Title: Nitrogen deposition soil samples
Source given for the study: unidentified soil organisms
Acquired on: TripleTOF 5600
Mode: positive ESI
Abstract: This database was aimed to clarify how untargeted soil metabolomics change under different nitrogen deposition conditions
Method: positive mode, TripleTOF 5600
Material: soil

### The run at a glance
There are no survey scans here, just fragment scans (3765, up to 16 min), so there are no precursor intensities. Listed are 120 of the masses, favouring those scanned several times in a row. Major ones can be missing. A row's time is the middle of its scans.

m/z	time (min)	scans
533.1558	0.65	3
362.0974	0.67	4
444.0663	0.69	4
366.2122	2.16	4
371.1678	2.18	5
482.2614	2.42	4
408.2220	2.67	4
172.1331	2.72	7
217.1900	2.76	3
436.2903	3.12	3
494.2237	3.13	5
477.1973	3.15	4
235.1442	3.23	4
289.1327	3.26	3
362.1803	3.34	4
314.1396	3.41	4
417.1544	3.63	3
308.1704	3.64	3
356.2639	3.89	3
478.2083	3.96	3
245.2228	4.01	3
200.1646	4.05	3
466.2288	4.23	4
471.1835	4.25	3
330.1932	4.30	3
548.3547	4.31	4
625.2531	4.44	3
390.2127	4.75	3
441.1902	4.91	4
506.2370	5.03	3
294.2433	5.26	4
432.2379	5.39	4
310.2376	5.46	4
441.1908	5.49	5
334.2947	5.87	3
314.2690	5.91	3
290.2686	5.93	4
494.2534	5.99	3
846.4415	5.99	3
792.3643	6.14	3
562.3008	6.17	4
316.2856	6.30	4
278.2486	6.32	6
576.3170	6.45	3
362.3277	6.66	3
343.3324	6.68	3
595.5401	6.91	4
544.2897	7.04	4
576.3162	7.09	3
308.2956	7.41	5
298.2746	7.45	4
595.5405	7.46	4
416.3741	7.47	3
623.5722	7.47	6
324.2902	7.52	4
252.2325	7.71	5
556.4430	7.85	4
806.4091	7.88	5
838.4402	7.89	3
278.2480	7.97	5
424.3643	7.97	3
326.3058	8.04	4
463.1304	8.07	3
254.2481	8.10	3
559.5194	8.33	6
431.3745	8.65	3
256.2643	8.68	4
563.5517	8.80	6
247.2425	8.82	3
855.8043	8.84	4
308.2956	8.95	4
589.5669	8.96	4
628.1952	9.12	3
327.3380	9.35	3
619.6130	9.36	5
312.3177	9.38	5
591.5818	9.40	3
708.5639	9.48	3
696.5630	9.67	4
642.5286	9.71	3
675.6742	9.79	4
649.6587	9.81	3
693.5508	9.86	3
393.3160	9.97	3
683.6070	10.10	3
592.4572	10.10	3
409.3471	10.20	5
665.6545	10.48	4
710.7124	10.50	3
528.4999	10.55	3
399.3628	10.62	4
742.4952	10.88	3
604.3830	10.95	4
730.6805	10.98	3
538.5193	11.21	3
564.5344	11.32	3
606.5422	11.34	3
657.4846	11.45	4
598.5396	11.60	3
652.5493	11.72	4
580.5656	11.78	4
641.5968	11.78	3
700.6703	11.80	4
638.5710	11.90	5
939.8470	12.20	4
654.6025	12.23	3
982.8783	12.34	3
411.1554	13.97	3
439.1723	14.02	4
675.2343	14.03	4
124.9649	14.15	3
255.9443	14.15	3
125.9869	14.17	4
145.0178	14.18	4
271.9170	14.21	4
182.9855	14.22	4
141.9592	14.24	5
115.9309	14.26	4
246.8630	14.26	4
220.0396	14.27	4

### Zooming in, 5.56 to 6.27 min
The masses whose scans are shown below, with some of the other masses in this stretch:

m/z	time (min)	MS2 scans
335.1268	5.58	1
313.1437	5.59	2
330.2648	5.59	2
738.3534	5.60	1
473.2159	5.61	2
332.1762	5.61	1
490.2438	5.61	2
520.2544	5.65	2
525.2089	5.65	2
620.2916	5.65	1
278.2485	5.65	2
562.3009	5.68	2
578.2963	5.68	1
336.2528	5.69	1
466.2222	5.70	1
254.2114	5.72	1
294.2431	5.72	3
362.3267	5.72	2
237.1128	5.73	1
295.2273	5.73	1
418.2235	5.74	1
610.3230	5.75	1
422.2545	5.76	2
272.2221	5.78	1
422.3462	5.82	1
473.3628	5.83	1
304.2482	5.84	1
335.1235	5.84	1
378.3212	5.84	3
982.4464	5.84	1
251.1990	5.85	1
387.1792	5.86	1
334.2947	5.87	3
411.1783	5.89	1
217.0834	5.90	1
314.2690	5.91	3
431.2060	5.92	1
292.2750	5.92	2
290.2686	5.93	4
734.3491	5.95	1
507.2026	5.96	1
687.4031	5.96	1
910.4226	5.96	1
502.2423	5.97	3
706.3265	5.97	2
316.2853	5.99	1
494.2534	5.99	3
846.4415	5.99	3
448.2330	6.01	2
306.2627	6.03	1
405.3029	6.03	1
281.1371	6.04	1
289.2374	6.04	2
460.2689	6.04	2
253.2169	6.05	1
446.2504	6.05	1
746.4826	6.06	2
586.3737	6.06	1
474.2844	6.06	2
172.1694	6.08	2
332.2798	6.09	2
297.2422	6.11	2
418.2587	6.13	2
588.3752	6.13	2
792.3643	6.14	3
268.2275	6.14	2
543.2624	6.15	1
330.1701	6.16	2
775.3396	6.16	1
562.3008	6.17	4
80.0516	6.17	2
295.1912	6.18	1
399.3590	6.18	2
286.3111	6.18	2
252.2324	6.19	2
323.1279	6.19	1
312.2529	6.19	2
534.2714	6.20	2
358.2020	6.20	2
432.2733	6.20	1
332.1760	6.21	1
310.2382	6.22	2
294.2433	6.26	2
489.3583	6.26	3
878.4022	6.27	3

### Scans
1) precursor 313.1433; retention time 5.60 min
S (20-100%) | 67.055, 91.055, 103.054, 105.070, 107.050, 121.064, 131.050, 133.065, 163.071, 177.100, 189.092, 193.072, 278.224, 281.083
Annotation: The ion is C19H21O4+.
Peak formulas, by exact mass:
- m/z 67.055 C5H7+
- m/z 91.055 C7H7+
- m/z 103.054 C8H7+
- m/z 105.070 C8H9+
- m/z 107.050 C7H7O+
- m/z 121.064 C8H9O+
- m/z 131.050 C9H7O+
- m/z 133.065 C9H9O+
- m/z 189.092 C12H13O2+

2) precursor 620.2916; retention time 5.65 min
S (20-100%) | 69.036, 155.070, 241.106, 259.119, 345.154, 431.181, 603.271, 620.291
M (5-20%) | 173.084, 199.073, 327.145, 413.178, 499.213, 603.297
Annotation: Best ion formula, uncertain: C28H46NO14+.
Peak formulas, by exact mass:
- m/z 155.070 C8H11O3+
- m/z 241.106 C12H17O5+
- m/z 259.119 C12H19O6+
- m/z 327.145 C16H23O7+
- m/z 345.154 C16H25O8+
- m/z 413.178 C20H29O9+
- m/z 603.271 C28H43O14+ loss of NH3
- m/z 620.291 C28H46NO14+ precursor

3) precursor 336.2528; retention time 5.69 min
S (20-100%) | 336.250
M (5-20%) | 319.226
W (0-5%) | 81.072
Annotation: The ion is C18H35NNaO3+. Another ion of the same compound would help confirm this.
Peak formulas, by exact mass:
- m/z 319.226 C18H32NaO3+ loss of NH3
- m/z 336.250 C18H35NNaO3+ precursor

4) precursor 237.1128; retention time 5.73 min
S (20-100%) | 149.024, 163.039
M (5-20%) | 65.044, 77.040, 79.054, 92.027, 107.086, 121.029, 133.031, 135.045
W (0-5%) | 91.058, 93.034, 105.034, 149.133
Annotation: C13H17O4+; most likely C13H16O4 as [M+H]+. No structure assigned. Class: Benzene and substituted derivatives.
Peak formulas, by exact mass:
- m/z 77.040 C6H5+
- m/z 79.054 C6H7+
- m/z 93.034 C6H5O+
- m/z 105.034 C7H5O+
- m/z 107.086 C8H11+
- m/z 121.029 C7H5O2+
- m/z 135.045 C8H7O2+
- m/z 149.024 C8H5O3+ loss of C5H12O
- m/z 149.133 C11H17+ loss of C2O4
- m/z 163.039 C9H7O3+ loss of C4H10O
Chance of each structure for C13H16O4 [M+H]+:
- Butyl methyl phthalate, CCCCOC(=O)c1ccccc1C(=O)OC, p=34%
- something else, p=66%

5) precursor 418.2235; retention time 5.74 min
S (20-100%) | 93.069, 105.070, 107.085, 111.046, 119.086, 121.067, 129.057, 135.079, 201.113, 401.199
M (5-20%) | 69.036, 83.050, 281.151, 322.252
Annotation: The ion is C23H32NO6+.
Peak formulas, by exact mass:
- m/z 83.050 C5H7O+
- m/z 93.069 C7H9+
- m/z 105.070 C8H9+
- m/z 107.085 C8H11+
- m/z 119.086 C9H11+
- m/z 201.113 C10H17O4+
- m/z 401.199 C23H29O6+ loss of NH3

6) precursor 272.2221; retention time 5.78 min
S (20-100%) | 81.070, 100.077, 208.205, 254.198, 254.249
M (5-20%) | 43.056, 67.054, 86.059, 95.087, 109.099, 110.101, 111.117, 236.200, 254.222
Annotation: The ion is C15H30NO3+.

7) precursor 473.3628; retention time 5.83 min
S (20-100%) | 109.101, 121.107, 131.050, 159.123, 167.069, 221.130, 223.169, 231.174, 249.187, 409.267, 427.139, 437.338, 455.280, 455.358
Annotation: Best ion formula, uncertain: C30H49O4+.

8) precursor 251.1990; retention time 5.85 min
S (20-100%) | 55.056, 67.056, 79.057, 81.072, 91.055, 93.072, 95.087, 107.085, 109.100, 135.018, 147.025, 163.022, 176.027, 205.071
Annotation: The ion is C16H27O2+. This scan alone may not settle the call. Much of the strong signal is not assigned to this ion.

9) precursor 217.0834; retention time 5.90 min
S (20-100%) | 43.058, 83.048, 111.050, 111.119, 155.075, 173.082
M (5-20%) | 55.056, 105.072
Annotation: The ion is C11H14NaO3+. This scan alone may not settle the call. Much of the strong signal is not assigned to this ion.

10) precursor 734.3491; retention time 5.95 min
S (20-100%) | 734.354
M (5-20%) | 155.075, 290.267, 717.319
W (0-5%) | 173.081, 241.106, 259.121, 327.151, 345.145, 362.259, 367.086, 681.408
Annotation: Losses from the precursor: NH3 to 717.319. Tentative formulas, best first: C40H52N3O8S+, score 0.14; C39H51F3NO9+, score 0.10; C42H50F2NO8+, score 0.09.

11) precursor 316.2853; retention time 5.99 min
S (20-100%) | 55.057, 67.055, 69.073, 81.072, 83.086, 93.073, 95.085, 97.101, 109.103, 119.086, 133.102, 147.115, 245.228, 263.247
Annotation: The ion is C18H38NO3+.
Peak formulas, by exact mass:
- m/z 67.055 C5H7+
- m/z 83.086 C6H11+
- m/z 95.085 C7H11+
- m/z 97.101 C7H13+
- m/z 119.086 C9H11+
- m/z 133.102 C10H13+
- m/z 245.228 C18H29+
Chance of each structure for C18H34O3 [M+NH4]+:
- 10-Oxooctadecanoic acid, CCCCCCCCC(=O)CCCCCCCCC(=O)O, p=10%
- something else, p=90%

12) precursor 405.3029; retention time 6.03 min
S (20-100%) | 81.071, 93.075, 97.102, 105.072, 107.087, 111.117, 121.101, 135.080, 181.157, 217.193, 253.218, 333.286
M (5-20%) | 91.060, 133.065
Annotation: Best ion formula, uncertain: C25H41O4+. This spectrum alone may not be enough to confirm it.
Peak formulas, by exact mass:
- m/z 81.071 C6H9+
- m/z 97.102 C7H13+
- m/z 105.072 C8H9+
- m/z 107.087 C8H11+
- m/z 111.117 C8H15+
- m/z 121.101 C9H13+
- m/z 133.065 C9H9O+
- m/z 135.080 C9H11O+
- m/z 181.157 C12H21O+
- m/z 217.193 C16H25+
- m/z 253.218 C16H29O2+

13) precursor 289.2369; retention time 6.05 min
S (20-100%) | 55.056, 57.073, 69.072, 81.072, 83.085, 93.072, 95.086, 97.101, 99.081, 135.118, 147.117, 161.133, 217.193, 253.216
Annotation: C16H33O4+; most likely C16H32O4 as [M+H]+. No structure assigned. Class: Fatty Acyls.
Peak formulas, by exact mass:
- m/z 69.072 C5H9+
- m/z 83.085 C6H11+
- m/z 95.086 C7H11+
- m/z 97.101 C7H13+
- m/z 99.081 C6H11O+
- m/z 135.118 C10H15+
- m/z 147.117 C11H15+
- m/z 217.193 C16H25+
- m/z 253.216 C16H29O2+ loss of 2 H2O
Chance of each structure for C16H32O4 [M+H]+:
- 10,16-dihydroxyhexadecanoic acid, O=C(O)CCCCCCCCC(O)CCCCCCO, p=13%
- 9,16-dihydroxy-palmitic acid, O=C(O)CCCCCCCC(O)CCCCCCCO, p=5%
- 11,16-dihydroxyhexadecanoic acid, O=C(O)CCCCCCCCCC(O)CCCCCO, p=3%
- something else, p=79%

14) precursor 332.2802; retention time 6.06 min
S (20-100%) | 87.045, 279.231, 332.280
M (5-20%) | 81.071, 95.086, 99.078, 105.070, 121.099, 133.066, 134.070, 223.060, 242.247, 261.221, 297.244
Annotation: The ion is C18H38NO4+. Another ion of the same compound would help confirm this.
Peak formulas, by exact mass:
- m/z 81.071 C6H9+
- m/z 87.045 C4H7O2+
- m/z 95.086 C7H11+
- m/z 105.070 C8H9+
- m/z 133.066 C9H9O+
- m/z 242.247 C15H32NO+ loss of C3H6O3
- m/z 261.221 C18H29O+
- m/z 279.231 C18H31O2+ loss of 2 H2O + NH3
- m/z 297.244 C18H33O3+ loss of H2O + NH3
- m/z 332.280 C18H38NO4+ precursor

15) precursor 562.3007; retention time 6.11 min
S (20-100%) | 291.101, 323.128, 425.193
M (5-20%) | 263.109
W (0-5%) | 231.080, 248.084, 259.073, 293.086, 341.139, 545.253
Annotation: Best ion formula, uncertain: C30H44NO9+. Much of the strong signal is not assigned to this ion.

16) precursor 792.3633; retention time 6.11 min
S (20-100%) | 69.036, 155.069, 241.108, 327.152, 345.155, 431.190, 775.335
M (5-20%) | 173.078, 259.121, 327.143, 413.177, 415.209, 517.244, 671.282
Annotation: Best ion formula, uncertain: C36H58NO18+.
Peak formulas, by exact mass:
- m/z 155.069 C8H11O3+
- m/z 241.108 C12H17O5+
- m/z 327.143 C16H23O7+
- m/z 345.155 C16H25O8+
- m/z 671.282 C28H47O18+
- m/z 775.335 C36H55O18+ loss of NH3

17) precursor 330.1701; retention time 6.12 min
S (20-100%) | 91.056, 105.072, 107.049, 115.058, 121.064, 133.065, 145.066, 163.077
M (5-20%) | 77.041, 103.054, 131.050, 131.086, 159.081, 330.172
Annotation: The ion is C19H24NO4+. Class: Benzene and substituted derivatives.
Peak formulas, by exact mass:
- m/z 103.054 C8H7+
- m/z 107.049 C7H7O+
- m/z 121.064 C8H9O+
- m/z 131.050 C9H7O+
- m/z 131.086 C10H11+
- m/z 133.065 C9H9O+
- m/z 145.066 C10H9O+
- m/z 159.081 C11H11O+
- m/z 163.077 C10H11O2+
- m/z 330.172 C19H24NO4+ precursor

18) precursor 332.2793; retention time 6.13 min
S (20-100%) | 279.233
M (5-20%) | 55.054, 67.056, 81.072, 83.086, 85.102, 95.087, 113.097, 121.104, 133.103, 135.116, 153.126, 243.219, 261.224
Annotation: C18H38NO4+; most likely C18H34O4 as [M+NH4]+. No structure assigned. Class: Fatty Acyls.
Peak formulas, by exact mass:
- m/z 55.054 C4H7+
- m/z 83.086 C6H11+
- m/z 85.102 C6H13+
- m/z 95.087 C7H11+
- m/z 113.097 C7H13O+
- m/z 135.116 C10H15+
- m/z 153.126 C10H17O+
- m/z 261.224 C18H29O+
- m/z 279.233 C18H31O2+ loss of 2 H2O + NH3

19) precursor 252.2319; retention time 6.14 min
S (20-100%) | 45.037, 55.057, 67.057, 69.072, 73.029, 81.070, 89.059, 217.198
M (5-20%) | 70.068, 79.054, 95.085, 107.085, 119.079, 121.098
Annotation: The ion is C16H30NO+. This scan alone may not settle the call. Much of the strong signal is not assigned to this ion.

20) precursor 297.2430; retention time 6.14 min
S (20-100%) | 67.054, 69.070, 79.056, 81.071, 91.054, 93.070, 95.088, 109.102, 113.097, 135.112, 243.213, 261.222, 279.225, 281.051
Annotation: Elutes with scan 18, and together they fit one molecule, C18H34O4, as [M+NH4]+ there and [M+H-H2O]+ here. The ion is then C18H33O3+.

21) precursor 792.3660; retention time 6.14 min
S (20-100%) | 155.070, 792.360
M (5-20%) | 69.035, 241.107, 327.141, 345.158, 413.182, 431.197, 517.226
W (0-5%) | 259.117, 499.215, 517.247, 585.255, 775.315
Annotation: Best ion formula, uncertain: C36H58NO18+.
Peak formulas, by exact mass:
- m/z 69.035 C4H5O+
- m/z 155.070 C8H11O3+
- m/z 241.107 C12H17O5+
- m/z 259.117 C12H19O6+
- m/z 413.182 C20H29O9+
- m/z 431.197 C31H27O2+
- m/z 499.215 C24H35O11+
- m/z 517.226 C24H37O12+
- m/z 517.247 C21H41O14+
- m/z 792.360 C36H58NO18+ precursor

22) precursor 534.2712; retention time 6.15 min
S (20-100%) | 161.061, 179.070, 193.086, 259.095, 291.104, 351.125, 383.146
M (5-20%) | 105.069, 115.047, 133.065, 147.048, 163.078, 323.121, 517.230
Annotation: C28H40NO9+; most likely C28H36O9 as [M+NH4]+. No structure assigned.
Peak formulas, by exact mass:
- m/z 105.069 C8H9+
- m/z 133.065 C9H9O+
- m/z 161.061 C10H9O2+
- m/z 179.070 C10H11O3+
- m/z 193.086 C11H13O3+
- m/z 259.095 C15H15O4+
- m/z 291.104 C19H15O3+

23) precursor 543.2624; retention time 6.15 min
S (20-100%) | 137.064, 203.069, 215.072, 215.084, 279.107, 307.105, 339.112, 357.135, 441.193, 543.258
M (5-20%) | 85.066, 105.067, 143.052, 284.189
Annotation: Best ion formula, uncertain: C30H39O9+. This scan alone may not settle the call.
Peak formulas, by exact mass:
- m/z 85.066 C5H9O+
- m/z 203.069 C12H11O3+
- m/z 215.072 C13H11O3+
- m/z 279.107 C11H19O8+
- m/z 307.105 C12H19O9+
- m/z 357.135 C20H21O6+
- m/z 441.193 C25H29O7+
- m/z 543.258 C30H39O9+ precursor

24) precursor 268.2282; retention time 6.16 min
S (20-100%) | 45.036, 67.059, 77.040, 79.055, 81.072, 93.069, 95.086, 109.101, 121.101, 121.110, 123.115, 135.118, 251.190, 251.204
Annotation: The ion is C16H30NO2+.
Peak formulas, by exact mass:
- m/z 77.040 C6H5+
- m/z 79.055 C6H7+
- m/z 93.069 C7H9+
- m/z 95.086 C7H11+
- m/z 109.101 C8H13+
- m/z 121.101 C9H13+
- m/z 135.118 C10H15+

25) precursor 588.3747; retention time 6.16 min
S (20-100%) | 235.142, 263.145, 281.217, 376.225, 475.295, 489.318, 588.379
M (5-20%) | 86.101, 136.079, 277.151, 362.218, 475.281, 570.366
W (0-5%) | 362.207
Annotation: Best ion formula, uncertain: C31H50N5O6+.
Peak formulas, by exact mass:
- m/z 235.142 C8H19N4O4+
- m/z 263.145 C19H19O+
- m/z 277.151 C10H21N4O5+
- m/z 281.217 C11H29N4O4+
- m/z 362.218 C18H28N5O3+
- m/z 376.225 C20H30N3O4+
- m/z 475.281 C26H39N2O6+
- m/z 570.366 C31H48N5O5+ loss of H2O
- m/z 588.379 C31H50N5O6+ precursor

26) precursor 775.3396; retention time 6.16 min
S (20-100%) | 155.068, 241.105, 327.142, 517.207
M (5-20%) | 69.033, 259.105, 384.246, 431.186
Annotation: Best ion formula, uncertain: C36H55O18+. Another ion of the same compound would help confirm this.

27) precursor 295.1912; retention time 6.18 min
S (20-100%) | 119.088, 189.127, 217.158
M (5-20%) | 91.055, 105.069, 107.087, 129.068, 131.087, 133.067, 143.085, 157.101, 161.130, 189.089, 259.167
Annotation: C17H27O4+; most likely C17H26O4 as [M+H]+. No structure assigned.
Peak formulas, by exact mass:
- m/z 91.055 C7H7+
- m/z 105.069 C8H9+
- m/z 107.087 C8H11+
- m/z 131.087 C10H11+
- m/z 143.085 C11H11+
- m/z 157.101 C12H13+
- m/z 189.127 C13H17O+
- m/z 217.158 C15H21O+ loss of C2H6O3

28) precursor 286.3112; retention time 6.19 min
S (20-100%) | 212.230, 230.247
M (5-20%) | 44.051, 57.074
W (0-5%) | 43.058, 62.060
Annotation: Losses from the precursor: C4H8 to 230.247. Fragments with one fitting formula: 44.051 C2H6N+.

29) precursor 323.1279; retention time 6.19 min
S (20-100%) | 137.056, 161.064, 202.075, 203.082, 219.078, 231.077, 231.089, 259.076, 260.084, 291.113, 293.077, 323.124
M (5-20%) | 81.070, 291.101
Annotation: Losses from the precursor: CH4O to 291.101.

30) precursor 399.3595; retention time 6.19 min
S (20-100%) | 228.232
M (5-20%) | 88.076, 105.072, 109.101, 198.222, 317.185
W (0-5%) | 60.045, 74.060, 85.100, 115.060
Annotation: C23H47N2O3+; most likely C23H46N2O3 as [M+H]+. No structure assigned.
Peak formulas, by exact mass:
- m/z 60.045 C2H6NO+
- m/z 74.060 C3H8NO+
- m/z 88.076 C4H10NO+
- m/z 109.101 C8H13+
- m/z 198.222 C13H28N+
- m/z 228.232 C14H30NO+

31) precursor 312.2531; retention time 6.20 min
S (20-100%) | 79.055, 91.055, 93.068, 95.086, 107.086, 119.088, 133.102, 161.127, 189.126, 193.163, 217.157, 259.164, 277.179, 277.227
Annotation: The ion is C18H34NO3+. This scan alone may not settle the call. Much of the strong signal is not assigned to this ion.

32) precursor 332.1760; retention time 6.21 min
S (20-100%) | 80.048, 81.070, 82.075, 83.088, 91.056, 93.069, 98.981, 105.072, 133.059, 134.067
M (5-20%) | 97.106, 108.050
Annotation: Best ion formula, uncertain: C19H24NO4+. What was isolated is the M+2 isotope of that ion.

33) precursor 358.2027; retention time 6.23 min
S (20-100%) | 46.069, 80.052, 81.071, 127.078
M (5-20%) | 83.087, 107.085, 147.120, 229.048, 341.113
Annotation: Best ion formula, uncertain: C21H28NO4+. Much of the strong signal is not assigned to this ion.

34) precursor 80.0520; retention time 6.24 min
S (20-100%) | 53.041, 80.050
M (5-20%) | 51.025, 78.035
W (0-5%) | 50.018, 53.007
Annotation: The ion is C5H6N+.

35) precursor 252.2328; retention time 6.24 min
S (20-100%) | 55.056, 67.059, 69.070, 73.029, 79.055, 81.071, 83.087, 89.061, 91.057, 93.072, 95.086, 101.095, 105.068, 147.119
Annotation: The ion is C16H30NO+. Another ion of the same compound would help confirm this. Much of the strong signal is not assigned to this ion.

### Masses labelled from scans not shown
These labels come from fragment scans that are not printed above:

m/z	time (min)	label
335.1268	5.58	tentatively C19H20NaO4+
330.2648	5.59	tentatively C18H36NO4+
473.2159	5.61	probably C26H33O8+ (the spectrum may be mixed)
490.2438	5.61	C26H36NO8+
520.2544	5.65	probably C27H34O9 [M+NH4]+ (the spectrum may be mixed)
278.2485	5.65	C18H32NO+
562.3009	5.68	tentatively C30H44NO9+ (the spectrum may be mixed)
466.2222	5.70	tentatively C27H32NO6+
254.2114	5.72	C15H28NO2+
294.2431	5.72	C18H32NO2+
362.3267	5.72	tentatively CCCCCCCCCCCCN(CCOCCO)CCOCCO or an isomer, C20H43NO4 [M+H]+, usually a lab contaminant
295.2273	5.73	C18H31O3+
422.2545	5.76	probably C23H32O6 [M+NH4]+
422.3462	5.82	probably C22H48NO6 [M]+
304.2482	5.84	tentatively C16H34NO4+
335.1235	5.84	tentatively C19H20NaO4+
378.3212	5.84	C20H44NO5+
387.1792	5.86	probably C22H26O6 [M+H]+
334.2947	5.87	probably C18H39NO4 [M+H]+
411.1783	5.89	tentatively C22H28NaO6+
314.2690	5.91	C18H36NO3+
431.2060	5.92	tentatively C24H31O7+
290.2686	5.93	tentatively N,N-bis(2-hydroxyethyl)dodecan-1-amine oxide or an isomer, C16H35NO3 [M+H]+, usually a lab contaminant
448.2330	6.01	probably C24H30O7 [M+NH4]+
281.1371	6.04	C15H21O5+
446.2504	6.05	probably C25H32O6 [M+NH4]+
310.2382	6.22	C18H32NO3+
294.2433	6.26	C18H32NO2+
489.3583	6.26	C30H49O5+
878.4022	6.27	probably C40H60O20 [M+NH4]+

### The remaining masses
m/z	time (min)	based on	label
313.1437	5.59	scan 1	C19H21O4+
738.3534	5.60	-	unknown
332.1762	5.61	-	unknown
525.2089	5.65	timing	probably [M+Na]+ of the molecule that gives 520.2544 (C27H34O9)
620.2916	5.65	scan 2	tentatively C28H46NO14+
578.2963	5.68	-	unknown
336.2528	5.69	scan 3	probably C18H35NNaO3+
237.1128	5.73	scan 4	probably C13H16O4 [M+H]+
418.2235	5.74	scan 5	C23H32NO6+
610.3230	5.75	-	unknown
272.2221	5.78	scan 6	probably C15H30NO3+
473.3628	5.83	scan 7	tentatively C30H49O4+
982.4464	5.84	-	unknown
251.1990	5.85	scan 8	probably C16H27O2+ (the spectrum may be mixed)
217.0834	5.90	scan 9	probably C11H14NaO3+ (the spectrum may be mixed)
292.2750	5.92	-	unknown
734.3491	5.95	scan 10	unknown
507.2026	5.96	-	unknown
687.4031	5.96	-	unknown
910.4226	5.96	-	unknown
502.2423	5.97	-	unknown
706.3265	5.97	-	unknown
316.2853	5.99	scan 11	C18H38NO3+
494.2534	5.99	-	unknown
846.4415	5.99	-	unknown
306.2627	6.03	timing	probably [M+NH4]+ of the molecule that gives 289.2374 (C16H32O4)
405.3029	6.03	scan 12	tentatively C25H41O4+
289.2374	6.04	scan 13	probably C16H32O4 [M+H]+
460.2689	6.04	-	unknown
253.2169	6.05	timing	probably [M+H-2H2O]+ of the molecule that gives 289.2374 (C16H32O4)
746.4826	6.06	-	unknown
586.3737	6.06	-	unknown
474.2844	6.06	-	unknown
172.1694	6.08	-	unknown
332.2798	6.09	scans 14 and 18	probably C18H34O4 [M+NH4]+
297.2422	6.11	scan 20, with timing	probably [M+H-H2O]+ of the molecule that gives 332.2798 (C18H34O4)
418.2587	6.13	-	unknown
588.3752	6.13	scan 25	tentatively C31H50N5O6+
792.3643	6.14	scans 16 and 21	tentatively C36H58NO18+
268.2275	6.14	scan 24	C16H30NO2+
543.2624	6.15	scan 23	tentatively C30H39O9+
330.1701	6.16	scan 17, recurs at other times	C19H24NO4+ (perhaps background, or a peak's tail)
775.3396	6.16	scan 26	tentatively C36H55O18+
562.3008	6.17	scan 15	tentatively C30H44NO9+ (the spectrum may be mixed)
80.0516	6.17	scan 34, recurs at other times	probably C5H6N+ (perhaps background, or a peak's tail)
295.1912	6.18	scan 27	probably C17H26O4 [M+H]+
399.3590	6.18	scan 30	probably C23H46N2O3 [M+H]+
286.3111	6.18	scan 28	unknown
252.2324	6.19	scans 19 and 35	probably C16H30NO+ (the spectrum may be mixed)
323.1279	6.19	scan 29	unknown
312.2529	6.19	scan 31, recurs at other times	probably C18H34NO3+ (the spectrum may be mixed) (perhaps background, or a peak's tail)
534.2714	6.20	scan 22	probably C28H36O9 [M+NH4]+
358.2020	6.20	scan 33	tentatively C21H28NO4+ (the spectrum may be mixed)
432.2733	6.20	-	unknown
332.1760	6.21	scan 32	perhaps an isotope peak of C19H24NO4+

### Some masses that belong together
- At 5.65 min, 2 masses probably come from one molecule, C27H34O9: 520.2544 [M+NH4]+ and 525.2089 [M+Na]+.
- At 6.04 min, 3 masses probably come from one molecule, C16H32O4: 289.2374 [M+H]+, 306.2627 [M+NH4]+ and 253.2169 [M+H-2H2O]+.
- At 6.09 min, 2 masses probably come from one molecule, C18H34O4: 332.2798 [M+NH4]+ and 297.2422 [M+H-H2O]+.